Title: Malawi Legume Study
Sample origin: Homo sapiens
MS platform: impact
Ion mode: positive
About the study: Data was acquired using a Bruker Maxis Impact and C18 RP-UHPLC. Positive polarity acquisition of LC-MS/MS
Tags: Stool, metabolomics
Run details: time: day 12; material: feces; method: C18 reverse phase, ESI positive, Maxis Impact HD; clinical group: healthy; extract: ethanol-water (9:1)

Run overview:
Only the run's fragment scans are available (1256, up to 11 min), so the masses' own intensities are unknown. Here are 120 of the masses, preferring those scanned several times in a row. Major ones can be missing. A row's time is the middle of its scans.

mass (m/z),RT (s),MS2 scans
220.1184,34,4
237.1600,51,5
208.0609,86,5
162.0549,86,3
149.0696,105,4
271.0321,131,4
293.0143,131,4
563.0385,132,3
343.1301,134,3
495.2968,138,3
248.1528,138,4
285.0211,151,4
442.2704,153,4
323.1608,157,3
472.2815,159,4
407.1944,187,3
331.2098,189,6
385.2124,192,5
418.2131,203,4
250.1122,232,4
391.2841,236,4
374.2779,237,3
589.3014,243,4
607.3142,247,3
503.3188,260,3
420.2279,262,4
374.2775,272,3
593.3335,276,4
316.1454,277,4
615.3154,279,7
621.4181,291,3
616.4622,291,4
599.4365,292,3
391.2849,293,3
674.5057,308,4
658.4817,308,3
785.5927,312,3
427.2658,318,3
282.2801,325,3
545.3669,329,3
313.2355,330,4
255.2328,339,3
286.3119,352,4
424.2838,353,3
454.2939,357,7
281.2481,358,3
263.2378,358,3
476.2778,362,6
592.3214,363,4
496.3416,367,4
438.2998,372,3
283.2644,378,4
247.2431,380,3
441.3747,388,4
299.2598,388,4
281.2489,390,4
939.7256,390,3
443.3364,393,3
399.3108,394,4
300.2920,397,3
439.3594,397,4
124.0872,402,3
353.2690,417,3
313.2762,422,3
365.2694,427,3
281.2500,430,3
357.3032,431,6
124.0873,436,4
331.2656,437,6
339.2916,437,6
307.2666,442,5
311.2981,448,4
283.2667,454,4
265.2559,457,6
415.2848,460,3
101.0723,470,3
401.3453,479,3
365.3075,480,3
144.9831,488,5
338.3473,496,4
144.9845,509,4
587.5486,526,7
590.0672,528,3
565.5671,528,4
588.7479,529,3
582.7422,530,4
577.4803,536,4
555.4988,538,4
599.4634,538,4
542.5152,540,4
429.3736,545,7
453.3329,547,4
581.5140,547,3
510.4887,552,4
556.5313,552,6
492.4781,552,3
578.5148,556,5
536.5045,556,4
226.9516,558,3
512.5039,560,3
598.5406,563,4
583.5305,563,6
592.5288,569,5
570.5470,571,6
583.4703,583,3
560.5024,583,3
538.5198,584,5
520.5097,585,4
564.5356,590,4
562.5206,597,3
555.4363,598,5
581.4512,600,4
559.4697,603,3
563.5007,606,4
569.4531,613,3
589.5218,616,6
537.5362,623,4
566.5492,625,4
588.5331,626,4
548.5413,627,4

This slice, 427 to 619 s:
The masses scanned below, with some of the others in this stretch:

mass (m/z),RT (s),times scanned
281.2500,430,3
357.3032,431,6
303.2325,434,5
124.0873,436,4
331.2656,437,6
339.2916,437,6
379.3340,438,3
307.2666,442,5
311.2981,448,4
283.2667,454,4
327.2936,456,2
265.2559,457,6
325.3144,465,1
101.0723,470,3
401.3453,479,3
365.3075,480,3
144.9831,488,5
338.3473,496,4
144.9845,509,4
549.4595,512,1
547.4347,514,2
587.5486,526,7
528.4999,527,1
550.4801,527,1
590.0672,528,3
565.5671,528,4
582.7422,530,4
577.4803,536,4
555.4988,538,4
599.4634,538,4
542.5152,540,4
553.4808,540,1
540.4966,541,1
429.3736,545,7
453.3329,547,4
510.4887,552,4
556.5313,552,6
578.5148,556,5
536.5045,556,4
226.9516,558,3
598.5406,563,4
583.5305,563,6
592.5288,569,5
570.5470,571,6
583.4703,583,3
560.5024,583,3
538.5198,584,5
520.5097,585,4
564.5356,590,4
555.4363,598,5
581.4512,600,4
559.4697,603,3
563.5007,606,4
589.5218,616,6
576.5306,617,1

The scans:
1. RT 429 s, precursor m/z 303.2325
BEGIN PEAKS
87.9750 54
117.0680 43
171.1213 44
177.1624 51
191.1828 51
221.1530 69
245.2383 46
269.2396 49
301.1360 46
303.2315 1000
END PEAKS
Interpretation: Ion formula probably C20H31O2+.

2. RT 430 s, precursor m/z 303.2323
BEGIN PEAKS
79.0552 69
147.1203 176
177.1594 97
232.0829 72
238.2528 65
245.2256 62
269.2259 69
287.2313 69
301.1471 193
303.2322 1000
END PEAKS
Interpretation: Ion formula probably C20H31O2+. This scan alone may not settle the call.

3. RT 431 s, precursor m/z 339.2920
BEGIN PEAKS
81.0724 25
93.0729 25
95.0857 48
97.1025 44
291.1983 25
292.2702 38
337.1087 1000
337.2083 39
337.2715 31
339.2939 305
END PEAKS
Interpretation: The ion is C21H39O3+. This scan alone may not settle the call. Much of the strong signal is not assigned to this ion.

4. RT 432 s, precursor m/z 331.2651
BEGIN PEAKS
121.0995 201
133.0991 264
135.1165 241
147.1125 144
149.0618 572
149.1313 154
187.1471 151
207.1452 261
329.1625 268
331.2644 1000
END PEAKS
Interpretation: The ion is C22H35O2+. This scan alone may not settle the call. Much of the strong signal is not assigned to this ion.

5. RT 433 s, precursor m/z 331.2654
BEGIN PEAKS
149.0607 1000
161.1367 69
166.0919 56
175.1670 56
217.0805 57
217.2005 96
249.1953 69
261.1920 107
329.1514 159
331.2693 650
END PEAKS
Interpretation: Formula candidates: C22H35O2+, score 0.26. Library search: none.

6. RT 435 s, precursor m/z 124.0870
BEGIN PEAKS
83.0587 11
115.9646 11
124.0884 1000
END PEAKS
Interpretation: Ion formula probably C6H10N3+. This scan alone may not settle the call.

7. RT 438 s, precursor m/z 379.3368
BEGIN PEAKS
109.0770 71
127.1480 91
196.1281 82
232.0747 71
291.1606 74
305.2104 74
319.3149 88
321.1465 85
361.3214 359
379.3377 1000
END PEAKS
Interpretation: Neutral losses: C2H4O2 to 319.3149. Low-mass fragments fit 127.1480 C9H19+, 109.0770 C6H9N2+. No formula scored well. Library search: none.

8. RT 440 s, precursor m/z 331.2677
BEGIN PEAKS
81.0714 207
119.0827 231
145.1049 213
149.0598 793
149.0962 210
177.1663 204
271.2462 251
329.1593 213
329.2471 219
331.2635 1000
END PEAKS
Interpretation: Neutral losses: C2H4O2 to 271.2462. Formula candidates: C19H39O2S+, score 0.23. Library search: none.

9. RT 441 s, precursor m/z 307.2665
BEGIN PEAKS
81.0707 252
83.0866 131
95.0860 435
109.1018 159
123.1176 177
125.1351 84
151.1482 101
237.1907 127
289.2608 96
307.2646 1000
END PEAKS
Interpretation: C20H35O2+; most likely C20H34O2 as [M+H]+. No structure assigned.

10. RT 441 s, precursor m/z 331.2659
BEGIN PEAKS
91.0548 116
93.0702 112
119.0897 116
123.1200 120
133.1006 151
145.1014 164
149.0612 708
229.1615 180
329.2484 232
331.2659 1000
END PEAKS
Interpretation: Fragments: 145.1014 C11H13+, 133.1006 C10H13+, 91.0548 C7H7+. Ion formula probably C22H35O2+.

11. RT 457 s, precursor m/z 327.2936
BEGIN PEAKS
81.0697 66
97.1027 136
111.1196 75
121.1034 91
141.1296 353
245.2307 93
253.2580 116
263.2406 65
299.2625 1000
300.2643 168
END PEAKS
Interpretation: Neutral losses: C2H4 to 299.2625. Low-mass fragments fit 81.0697 C6H9+. No formula scored well. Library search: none.

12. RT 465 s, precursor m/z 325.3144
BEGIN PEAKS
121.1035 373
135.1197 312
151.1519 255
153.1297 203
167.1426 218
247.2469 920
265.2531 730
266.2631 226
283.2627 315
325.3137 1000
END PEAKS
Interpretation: No formula scored well. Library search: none.

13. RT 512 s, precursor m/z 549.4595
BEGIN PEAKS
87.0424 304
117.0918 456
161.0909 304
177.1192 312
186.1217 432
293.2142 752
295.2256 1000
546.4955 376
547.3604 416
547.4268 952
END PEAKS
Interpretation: Low-mass fragments fit 161.0909 C6H13N2O3+, 117.0918 C6H13O2+. No formula scored well. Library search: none.

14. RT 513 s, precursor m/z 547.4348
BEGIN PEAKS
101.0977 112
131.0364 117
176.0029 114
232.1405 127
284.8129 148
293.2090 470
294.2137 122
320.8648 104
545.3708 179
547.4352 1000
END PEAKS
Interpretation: No formula scored well. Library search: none.

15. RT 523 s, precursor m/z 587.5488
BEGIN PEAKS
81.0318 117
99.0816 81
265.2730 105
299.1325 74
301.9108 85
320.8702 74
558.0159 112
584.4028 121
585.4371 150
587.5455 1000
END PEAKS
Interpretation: Ion formula probably C36H72N2NaO2+. Another ion of the same compound would help confirm this.

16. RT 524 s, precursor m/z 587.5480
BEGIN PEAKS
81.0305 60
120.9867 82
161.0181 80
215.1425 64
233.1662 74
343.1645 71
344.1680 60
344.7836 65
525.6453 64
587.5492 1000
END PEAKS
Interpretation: Ion formula probably C36H72N2NaO2+. Another ion of the same compound would help confirm this.

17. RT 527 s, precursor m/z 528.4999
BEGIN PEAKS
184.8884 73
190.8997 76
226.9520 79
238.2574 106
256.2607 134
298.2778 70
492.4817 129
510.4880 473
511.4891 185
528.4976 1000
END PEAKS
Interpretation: Neutral losses: H2O to 510.4880, 2 H2O to 492.4817. Peaks explained: 510.4880 C32H64NO3+, 492.4817 C32H62NO2+. A weak lead: Cer 32:0;O3, C32H65NO4, [M+H]+.

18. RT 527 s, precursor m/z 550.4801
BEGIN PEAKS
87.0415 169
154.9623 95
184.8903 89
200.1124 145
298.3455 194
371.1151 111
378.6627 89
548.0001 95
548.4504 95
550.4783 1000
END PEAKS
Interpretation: Appears at about the same time as scan 17, and the two masses fit one molecule, C32H65NO4, as [M+H]+ there and [M+Na]+ here. So this ion is probably C32H65NNaO4+.

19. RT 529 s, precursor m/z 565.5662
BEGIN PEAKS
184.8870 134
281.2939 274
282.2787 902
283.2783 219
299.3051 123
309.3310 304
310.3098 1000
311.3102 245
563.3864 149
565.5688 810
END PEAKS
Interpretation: [M+H]+ of C36H72N2O2; probably N-[2-(hexadecanoylamino)ethyl]octadecanamide, CCCCCCCCCCCCCCCCCC(=O)NCCNC(=O)CCCCCCCCCCCCCCC or a near isomer. Likely class: Fatty Acyls. This scan alone may not settle the call.

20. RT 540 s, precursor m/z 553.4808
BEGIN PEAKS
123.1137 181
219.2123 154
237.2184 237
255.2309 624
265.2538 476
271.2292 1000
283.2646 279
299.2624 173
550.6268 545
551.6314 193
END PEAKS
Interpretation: Fragment formulas: 283.2646 C18H35O2+, 265.2538 C18H33O+, 255.2309 C16H31O2+. Ion formula probably C34H65O5+.

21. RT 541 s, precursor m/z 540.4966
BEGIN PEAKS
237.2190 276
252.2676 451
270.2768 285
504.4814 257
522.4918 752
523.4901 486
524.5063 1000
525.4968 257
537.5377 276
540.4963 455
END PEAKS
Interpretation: Assigned product ions: 522.4918 C33H64NO3+, 504.4814 C33H62NO2+, 252.2676 C17H34N+. Ion formula probably C33H66NO4+.

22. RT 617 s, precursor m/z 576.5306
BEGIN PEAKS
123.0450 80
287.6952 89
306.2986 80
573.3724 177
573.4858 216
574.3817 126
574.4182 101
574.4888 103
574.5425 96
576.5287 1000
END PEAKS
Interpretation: Ion formula probably C35H71NNaO3+. Another ion of the same compound would help confirm this.

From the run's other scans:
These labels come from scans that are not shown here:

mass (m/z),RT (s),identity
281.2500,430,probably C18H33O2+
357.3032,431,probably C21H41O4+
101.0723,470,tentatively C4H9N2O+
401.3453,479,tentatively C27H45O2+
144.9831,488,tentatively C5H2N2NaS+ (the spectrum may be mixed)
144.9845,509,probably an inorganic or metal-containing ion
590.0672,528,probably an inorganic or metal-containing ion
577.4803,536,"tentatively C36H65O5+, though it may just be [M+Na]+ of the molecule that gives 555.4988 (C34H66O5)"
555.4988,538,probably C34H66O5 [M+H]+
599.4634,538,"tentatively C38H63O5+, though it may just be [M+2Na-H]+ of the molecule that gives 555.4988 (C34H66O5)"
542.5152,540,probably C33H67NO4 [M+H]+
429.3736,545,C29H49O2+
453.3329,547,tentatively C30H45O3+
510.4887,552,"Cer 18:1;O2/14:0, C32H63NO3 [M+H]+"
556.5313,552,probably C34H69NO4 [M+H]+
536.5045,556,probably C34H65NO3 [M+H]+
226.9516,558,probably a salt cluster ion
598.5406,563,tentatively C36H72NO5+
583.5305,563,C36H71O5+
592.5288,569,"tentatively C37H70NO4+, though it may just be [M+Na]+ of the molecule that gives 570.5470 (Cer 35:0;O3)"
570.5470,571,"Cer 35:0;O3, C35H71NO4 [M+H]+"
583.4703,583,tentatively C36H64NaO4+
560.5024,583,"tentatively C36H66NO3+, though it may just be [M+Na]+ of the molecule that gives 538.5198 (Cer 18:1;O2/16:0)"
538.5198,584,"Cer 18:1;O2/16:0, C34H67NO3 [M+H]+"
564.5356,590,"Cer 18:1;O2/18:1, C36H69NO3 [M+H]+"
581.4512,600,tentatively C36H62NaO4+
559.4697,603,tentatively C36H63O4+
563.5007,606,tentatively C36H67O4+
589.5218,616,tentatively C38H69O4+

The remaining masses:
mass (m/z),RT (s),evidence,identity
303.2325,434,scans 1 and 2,tentatively C20H31O2+
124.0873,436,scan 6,tentatively C6H10N3+
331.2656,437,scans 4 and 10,probably C22H35O2+ (the spectrum may be mixed)
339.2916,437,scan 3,probably C21H39O3+ (the spectrum may be mixed)
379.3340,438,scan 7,not assigned
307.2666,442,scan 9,probably C20H34O2 [M+H]+
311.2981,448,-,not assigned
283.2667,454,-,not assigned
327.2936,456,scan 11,not assigned
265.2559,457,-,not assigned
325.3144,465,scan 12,not assigned
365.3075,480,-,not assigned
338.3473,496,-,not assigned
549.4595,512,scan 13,not assigned
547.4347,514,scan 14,not assigned
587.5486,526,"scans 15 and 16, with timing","probably [M+Na]+ of the molecule that gives 565.5671 (likely N-[2-(hexadecanoylamino)ethyl]octadecanamide or an isomer), usually a lab contaminant"
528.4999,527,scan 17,"tentatively Cer 32:0;O3, C32H65NO4 [M+H]+"
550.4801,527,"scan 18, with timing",probably [M+Na]+ of the molecule that gives 528.4999 (tentatively Cer 32:0;O3)
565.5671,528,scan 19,"likely N-[2-(hexadecanoylamino)ethyl]octadecanamide or an isomer, C36H72N2O2 [M+H]+, usually a lab contaminant"
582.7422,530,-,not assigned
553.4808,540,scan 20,tentatively C34H65O5+
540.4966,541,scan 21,tentatively C33H66NO4+
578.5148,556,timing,probably [M+Na]+ of the molecule that gives 556.5313 (C34H69NO4)
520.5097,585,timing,probably [M+H-H2O]+ of the molecule that gives 538.5198 (Cer 18:1;O2/16:0)
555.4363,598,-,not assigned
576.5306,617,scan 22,tentatively C35H71NNaO3+

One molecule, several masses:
- At 527 s, 2 masses probably come from one molecule, tentatively Cer 32:0;O3 (C32H65NO4): 528.4999 [M+H]+ and 550.4801 [M+Na]+.
- At 528 s, 2 masses probably come from one molecule, likely N-[2-(hexadecanoylamino)ethyl]octadecanamide or an isomer (C36H72N2O2), usually a lab contaminant: 565.5671 [M+H]+ and 587.5486 [M+Na]+.
- At 552 s, 2 masses probably come from one molecule, C34H69NO4: 556.5313 [M+H]+ and 578.5148 [M+Na]+.
- At 584 s, 2 masses probably come from one molecule, Cer 18:1;O2/16:0 (C34H67NO3): 538.5198 [M+H]+ and 520.5097 [M+H-H2O]+.